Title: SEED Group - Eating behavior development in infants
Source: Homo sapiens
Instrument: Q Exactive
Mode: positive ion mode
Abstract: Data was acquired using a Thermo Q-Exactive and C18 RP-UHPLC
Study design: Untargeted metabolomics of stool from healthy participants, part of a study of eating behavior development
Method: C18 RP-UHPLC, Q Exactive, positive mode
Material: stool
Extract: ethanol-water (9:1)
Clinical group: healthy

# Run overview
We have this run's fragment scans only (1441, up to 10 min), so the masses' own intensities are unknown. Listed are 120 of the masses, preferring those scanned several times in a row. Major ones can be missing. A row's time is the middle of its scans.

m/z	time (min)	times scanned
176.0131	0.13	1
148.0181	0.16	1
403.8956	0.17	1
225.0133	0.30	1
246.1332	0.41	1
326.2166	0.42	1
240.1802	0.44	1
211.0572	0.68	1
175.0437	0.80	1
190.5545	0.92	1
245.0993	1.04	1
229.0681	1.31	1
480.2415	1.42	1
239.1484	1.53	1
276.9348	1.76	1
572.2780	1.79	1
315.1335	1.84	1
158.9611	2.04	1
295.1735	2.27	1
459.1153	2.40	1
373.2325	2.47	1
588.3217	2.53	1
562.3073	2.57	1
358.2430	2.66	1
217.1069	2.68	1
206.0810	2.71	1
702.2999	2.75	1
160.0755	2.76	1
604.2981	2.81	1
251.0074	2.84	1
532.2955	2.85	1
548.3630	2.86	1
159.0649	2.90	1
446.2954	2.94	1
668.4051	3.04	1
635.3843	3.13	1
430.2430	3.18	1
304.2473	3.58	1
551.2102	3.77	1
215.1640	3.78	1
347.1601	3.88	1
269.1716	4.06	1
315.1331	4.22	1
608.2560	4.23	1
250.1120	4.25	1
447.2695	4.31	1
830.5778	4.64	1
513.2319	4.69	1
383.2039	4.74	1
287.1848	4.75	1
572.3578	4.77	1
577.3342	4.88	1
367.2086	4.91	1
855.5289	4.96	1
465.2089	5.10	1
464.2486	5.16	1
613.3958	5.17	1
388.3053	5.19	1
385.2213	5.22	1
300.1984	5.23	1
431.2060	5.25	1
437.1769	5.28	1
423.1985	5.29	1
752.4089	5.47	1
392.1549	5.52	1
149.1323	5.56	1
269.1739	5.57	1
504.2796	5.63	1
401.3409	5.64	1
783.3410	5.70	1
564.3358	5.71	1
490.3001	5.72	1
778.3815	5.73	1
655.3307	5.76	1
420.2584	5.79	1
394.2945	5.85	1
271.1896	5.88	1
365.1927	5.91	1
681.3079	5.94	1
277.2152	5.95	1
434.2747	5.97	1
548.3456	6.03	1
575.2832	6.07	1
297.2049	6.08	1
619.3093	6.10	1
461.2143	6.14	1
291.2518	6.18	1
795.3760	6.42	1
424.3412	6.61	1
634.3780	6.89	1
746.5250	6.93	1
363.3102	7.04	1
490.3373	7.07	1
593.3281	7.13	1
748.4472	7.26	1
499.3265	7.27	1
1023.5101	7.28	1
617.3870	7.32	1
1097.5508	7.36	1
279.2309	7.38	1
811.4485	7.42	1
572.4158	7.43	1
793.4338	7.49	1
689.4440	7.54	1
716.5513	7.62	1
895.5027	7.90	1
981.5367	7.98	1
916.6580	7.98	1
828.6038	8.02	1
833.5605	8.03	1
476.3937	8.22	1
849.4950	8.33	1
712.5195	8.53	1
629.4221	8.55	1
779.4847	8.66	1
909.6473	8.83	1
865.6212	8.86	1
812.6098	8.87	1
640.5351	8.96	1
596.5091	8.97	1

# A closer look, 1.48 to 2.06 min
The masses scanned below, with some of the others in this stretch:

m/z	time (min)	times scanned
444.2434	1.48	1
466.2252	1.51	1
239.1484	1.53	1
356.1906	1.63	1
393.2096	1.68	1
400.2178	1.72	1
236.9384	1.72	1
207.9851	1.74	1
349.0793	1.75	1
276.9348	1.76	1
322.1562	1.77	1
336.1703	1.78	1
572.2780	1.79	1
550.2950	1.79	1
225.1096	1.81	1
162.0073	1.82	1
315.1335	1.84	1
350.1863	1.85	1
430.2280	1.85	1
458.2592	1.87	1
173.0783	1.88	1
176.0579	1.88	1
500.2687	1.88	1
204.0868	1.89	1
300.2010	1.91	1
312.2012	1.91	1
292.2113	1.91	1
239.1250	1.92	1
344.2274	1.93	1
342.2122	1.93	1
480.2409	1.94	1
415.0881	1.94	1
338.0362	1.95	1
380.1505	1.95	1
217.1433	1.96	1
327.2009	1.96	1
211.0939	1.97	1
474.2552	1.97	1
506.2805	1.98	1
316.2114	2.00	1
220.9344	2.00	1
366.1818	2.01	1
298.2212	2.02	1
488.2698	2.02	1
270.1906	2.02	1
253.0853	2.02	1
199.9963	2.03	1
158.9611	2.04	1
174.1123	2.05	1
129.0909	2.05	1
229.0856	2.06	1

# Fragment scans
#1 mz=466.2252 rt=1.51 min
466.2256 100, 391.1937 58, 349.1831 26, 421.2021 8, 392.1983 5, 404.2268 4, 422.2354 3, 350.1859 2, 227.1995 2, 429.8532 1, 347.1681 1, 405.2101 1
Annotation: Neutral losses: C2H5NO2 to 391.1937. Tentative formulas, best first: C24H36NO6S+, score 0.39. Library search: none.

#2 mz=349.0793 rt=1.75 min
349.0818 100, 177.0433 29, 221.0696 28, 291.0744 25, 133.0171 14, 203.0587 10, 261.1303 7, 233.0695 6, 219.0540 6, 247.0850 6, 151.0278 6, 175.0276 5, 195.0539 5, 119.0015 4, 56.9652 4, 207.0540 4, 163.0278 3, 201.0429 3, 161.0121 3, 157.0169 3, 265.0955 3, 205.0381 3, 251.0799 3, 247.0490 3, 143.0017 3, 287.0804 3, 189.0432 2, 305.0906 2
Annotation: Reads as calcium adduct ion (CaC12H21O9+). (p = 0.79)

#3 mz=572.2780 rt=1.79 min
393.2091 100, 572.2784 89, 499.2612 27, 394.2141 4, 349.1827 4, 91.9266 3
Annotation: Tentative formulas, best first: C38H38NO4+, score 0.23. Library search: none.

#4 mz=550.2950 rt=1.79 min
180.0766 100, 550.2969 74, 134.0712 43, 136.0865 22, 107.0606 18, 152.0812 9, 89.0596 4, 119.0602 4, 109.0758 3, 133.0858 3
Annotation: Low-mass fragments fit 152.0812 C7H10N3O+, 136.0865 C7H10N3+, 134.0712 C7H8N3+, 107.0606 C6H7N2+. Formula: undetermined. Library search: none.

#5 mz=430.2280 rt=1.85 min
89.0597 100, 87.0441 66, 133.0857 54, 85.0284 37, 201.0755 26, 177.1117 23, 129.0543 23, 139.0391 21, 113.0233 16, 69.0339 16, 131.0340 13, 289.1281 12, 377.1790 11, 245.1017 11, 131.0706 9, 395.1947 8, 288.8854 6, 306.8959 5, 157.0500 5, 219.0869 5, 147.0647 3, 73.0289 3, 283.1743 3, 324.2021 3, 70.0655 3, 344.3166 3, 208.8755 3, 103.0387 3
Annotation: Likely formula C17H32O11 ([M+NH4]+, ion C17H36NO11+). (p = 0.95).
Peaks: 69.0339: C4H5O+; 85.0284: C4H5O2+; 87.0441: C4H7O2+; 89.0597: C4H9O2+; 113.0233: C5H5O3+; 129.0543: C6H9O3+; 131.0340: C5H7O4+; 131.0706: C6H11O3+; 139.0391: C7H7O3+; 157.0500: C7H9O4+; 177.1117: C8H17O4+; 201.0755: C9H13O5+; 219.0869: C9H15O6+; 377.1790: C17H29O9+ loss of 2 H2O + NH3

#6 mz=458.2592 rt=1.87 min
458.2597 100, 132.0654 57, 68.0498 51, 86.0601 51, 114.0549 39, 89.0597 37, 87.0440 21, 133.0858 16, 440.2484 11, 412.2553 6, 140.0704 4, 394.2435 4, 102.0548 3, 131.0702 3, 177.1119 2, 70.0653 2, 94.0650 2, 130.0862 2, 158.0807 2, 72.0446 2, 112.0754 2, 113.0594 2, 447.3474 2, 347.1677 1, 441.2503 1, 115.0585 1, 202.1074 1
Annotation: Best ion formula, uncertain: C19H40NO11+. (p = 0.79).
Peaks: 68.0498: C4H6N+; 70.0653: C4H8N+; 86.0601: C4H8NO+; 87.0440: C4H7O2+; 89.0597: C4H9O2+; 94.0650: C6H8N+; 102.0548: C4H8NO2+; 114.0549: C5H8NO2+; 131.0702: C6H11O3+; 132.0654: C5H10NO3+; 140.0704: C7H10NO2+; 177.1119: C8H17O4+; 394.2435: C18H36NO8+ loss of CH2O2 + H2O; 412.2553: C18H38NO9+ loss of CH2O2; 440.2484: C19H38NO10+ loss of H2O; 458.2597: precursor

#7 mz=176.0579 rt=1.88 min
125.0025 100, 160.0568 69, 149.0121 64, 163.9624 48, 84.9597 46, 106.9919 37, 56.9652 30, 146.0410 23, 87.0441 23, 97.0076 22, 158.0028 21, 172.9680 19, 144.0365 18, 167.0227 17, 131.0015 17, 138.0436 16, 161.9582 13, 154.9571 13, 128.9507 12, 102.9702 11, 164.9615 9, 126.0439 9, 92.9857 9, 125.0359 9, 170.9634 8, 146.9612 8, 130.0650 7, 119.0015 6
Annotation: Low-mass fragments fit 130.0650 C9H8N+. Formula: undetermined. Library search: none.

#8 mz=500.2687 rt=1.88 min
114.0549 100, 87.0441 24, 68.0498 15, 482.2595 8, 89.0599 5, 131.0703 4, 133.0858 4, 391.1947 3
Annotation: Tentative formulas, best first: C21H42NO12+, score 0.67; C25H44NO5P2+, score 0.29. If right, neutral C21H41NO12, [M+H]+. If C21H42NO12+: assigned ions: 482.2595 C21H40NO11+, 131.0703 C6H11O3+, 114.0549 C5H8NO2+, 89.0599 C4H9O2+, 87.0441 C4H7O2+, 68.0498 C4H6N+. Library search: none.

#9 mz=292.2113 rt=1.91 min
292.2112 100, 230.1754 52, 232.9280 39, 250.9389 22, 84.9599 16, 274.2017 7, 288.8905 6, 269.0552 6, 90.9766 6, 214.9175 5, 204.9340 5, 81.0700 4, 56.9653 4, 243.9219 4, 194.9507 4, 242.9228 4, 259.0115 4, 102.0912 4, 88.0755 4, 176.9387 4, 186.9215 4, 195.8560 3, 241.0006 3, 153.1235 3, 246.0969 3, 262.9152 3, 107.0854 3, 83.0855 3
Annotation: Best ion formula, uncertain: C14H30NO5+.

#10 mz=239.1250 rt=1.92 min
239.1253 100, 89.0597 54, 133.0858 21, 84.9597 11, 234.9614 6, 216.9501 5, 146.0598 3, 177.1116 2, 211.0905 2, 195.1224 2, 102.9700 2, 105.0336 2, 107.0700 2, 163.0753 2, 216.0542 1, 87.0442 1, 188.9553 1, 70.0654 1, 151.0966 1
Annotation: Best ion formula, uncertain: C11H20NaO4+. A better scan would help confirm this. (p = 0.79).
Peaks: 89.0597: C4H9O2+; 177.1116: C8H17O4+ loss of C3H3Na; 239.1253: precursor

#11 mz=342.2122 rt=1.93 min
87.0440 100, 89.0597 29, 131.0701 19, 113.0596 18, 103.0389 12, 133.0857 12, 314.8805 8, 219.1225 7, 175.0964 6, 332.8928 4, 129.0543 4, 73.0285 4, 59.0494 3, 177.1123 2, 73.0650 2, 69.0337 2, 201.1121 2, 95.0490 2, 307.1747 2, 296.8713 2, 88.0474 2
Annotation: Likely formula C14H28O8 ([M+NH4]+, ion C14H32NO8+). (p = 0.96).
Structure candidates for C14H28O8 [M+NH4]+, most likely first: 0.19 formylmethyl hexaethylene glycol, O=CCOCCOCCOCCOCCOCCOCCO; 0.04 O=C(O)CCCOCCOCCOCCOCCOCCO (in silico); 0.04 1,4,7,10,13,16-hexaoxacycloicosane-18,19-diol, OC1COCCOCCOCCOCCOCCOCC1O; 0.73 other
Peaks: 87.0440: C4H7O2+; 89.0597: C4H9O2+; 103.0389: C4H7O3+; 113.0596: C6H9O2+; 131.0701: C6H11O3+; 175.0964: C8H15O4+

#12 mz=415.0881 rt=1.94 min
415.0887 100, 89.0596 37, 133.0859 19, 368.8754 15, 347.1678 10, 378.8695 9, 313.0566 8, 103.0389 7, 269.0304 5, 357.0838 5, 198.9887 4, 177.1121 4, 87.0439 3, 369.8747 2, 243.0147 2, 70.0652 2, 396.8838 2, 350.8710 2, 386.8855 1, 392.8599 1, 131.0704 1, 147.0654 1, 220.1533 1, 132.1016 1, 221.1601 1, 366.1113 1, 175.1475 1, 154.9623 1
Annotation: Neutral losses: C6H10O4 to 269.0304. Low-mass fragments fit 103.0389 C4H7O3+, 89.0596 C4H9O2+, 87.0439 C4H7O2+. Commonly read as 89.0596 (polyethylene glycol unit), though other structures fit. Formula: undetermined. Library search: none.

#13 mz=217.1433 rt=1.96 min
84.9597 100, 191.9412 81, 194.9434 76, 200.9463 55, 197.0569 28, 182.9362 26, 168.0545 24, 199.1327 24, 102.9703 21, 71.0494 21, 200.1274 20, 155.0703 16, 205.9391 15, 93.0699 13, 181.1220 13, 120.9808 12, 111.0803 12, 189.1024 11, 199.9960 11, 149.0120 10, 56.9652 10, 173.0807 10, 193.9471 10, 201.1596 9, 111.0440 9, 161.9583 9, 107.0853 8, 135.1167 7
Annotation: Best ion formula, uncertain: C11H21O4+.

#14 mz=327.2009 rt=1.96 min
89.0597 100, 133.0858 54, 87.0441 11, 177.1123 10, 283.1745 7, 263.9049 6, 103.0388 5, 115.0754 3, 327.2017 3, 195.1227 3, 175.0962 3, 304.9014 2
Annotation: The ion is C14H31O8+. (p = 1.00).
Peaks: 87.0441: C4H7O2+; 89.0597: C4H9O2+; 103.0388: C4H7O3+; 177.1123: C8H17O4+; 283.1745: C12H27O7+ loss of C2H4O; 327.2017: precursor

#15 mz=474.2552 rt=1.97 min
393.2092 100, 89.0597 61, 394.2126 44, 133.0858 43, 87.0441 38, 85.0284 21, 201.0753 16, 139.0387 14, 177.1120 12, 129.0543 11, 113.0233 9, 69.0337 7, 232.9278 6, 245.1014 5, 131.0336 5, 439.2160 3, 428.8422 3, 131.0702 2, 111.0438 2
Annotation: Likely formula C19H36O12 ([M+NH4]+, ion C19H40NO12+). (p = 0.86).
Structure candidates for C19H36O12 [M+NH4]+, most likely first: 0.26 O=C(CC(=O)OCCOCCOCCOCCO)OCCOCCOCCOCCO; 0.06 O=C(CCC(O)C(=O)OCCOCCOCCOCCO)OCCOCCOCCO (in silico); 0.68 other
Peaks: 69.0337: C4H5O+; 85.0284: C4H5O2+; 87.0441: C4H7O2+; 89.0597: C4H9O2+; 113.0233: C5H5O3+; 129.0543: C6H9O3+; 131.0336: C5H7O4+; 139.0387: C7H7O3+; 177.1120: C8H17O4+; 201.0753: C9H13O5+; 245.1014: C11H17O6+

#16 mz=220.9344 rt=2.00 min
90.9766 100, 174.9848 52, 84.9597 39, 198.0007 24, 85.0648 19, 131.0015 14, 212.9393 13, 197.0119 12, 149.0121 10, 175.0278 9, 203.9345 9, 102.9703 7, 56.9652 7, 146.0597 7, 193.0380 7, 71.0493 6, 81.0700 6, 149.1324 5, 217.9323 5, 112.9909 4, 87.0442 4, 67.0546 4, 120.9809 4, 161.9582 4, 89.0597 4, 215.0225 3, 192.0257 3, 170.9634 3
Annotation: Reads as inorganic or metal-containing ion. (p = 0.80)

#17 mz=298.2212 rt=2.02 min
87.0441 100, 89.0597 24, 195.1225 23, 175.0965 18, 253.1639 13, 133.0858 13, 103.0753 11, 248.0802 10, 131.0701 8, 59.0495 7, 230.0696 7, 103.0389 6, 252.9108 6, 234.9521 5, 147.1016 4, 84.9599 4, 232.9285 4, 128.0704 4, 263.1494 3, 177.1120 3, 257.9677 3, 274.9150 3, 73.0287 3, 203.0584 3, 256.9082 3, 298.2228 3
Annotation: Neutral losses: C2H7N to 253.1639. Low-mass fragments fit 89.0597 C4H9O2+, 87.0441 C4H7O2+, 59.0495 C3H7O+. Commonly read as 89.0597 (polyethylene glycol unit), though other structures fit. Formula: undetermined. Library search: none.

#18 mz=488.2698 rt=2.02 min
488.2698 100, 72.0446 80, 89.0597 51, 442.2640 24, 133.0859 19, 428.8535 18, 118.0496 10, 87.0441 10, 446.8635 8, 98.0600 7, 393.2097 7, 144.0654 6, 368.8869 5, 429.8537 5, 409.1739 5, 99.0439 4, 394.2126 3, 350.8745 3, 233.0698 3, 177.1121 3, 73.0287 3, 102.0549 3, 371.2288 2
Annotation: Formula only (level 4): C20H41NO12, [M+H]+.
Peaks: 72.0446: C3H6NO+; 87.0441: C4H7O2+; 89.0597: C4H9O2+; 98.0600: C5H8NO+; 99.0439: C5H7O2+; 118.0496: C4H8NO3+; 144.0654: C6H10NO3+; 442.2640: C19H40NO10+ loss of CH2O2; 488.2698: precursor

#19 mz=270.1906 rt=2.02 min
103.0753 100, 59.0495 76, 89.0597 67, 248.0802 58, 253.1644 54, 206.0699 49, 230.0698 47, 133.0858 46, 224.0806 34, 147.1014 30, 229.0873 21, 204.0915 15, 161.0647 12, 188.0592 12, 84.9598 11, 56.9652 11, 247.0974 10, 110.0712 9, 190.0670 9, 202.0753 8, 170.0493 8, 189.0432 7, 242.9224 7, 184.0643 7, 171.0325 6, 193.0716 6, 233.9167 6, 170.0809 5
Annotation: The ion is C11H28NO6+. This ion alone may not settle the call. (p = 0.94).
Peaks: 59.0495: C3H7O+; 89.0597: C4H9O2+; 103.0753: C5H11O2+; 147.1014: C7H15O3+; 253.1644: C11H25O6+ loss of NH3

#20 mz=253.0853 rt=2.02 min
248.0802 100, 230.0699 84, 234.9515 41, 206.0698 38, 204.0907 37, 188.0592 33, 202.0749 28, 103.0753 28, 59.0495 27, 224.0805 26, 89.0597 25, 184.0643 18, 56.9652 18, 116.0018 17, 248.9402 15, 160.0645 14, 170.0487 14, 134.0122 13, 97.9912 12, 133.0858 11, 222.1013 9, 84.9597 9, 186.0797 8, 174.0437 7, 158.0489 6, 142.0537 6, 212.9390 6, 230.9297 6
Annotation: Reads as calcium adduct ion (CaC10H17N2O3+). (p = 0.55)

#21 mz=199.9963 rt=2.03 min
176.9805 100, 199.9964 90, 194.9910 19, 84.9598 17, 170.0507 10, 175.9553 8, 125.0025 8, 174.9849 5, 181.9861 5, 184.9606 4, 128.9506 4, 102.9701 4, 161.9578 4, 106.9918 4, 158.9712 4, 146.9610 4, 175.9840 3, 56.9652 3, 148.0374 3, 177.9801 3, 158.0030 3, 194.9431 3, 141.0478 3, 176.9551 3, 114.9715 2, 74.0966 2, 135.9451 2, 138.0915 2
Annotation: Reads as inorganic or metal-containing ion. (p = 0.80)

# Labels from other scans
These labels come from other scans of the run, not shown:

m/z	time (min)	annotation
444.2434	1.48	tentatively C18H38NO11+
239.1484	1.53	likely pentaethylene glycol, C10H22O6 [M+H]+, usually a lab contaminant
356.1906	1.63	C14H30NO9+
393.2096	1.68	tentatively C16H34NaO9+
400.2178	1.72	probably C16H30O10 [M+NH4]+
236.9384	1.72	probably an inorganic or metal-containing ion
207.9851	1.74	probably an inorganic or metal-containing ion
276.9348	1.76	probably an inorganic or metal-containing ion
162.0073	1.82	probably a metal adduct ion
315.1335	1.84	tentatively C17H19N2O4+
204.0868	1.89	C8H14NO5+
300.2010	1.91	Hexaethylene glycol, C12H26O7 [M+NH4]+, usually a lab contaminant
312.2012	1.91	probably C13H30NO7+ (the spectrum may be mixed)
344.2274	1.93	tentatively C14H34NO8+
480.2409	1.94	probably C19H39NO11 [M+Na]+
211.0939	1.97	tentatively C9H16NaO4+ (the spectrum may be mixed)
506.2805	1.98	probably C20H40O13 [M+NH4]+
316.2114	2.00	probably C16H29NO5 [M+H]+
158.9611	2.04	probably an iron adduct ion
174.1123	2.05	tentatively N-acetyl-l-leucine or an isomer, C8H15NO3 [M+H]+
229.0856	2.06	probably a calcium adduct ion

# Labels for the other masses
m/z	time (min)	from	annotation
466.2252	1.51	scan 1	no label
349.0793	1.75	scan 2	probably a calcium adduct ion
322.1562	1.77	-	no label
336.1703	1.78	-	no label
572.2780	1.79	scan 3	no label
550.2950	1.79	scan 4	no label
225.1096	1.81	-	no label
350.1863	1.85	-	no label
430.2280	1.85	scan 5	probably C17H32O11 [M+NH4]+
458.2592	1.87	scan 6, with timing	probably [M+H]+ of the molecule that gives 480.2409 (C19H39NO11)
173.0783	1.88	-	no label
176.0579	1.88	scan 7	no label
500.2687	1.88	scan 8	no label
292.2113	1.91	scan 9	tentatively C14H30NO5+
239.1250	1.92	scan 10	tentatively C11H20NaO4+
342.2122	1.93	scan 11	probably C14H28O8 [M+NH4]+
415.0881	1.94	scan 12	no label
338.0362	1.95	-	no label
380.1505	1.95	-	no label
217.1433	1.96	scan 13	tentatively C11H21O4+
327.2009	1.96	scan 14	C14H31O8+
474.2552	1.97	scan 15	probably C19H36O12 [M+NH4]+
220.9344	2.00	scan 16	probably an inorganic or metal-containing ion
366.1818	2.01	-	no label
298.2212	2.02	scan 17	no label
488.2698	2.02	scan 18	probably C20H41NO12 [M+H]+, in a PEG-type series, so probably a contaminant
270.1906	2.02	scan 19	probably C11H28NO6+
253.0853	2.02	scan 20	probably a calcium adduct ion
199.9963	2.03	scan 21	probably an inorganic or metal-containing ion
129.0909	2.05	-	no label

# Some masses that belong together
- At 1.94 min, 2 masses probably come from one molecule, C19H39NO11: 480.2409 [M+Na]+ and 458.2592 [M+H]+.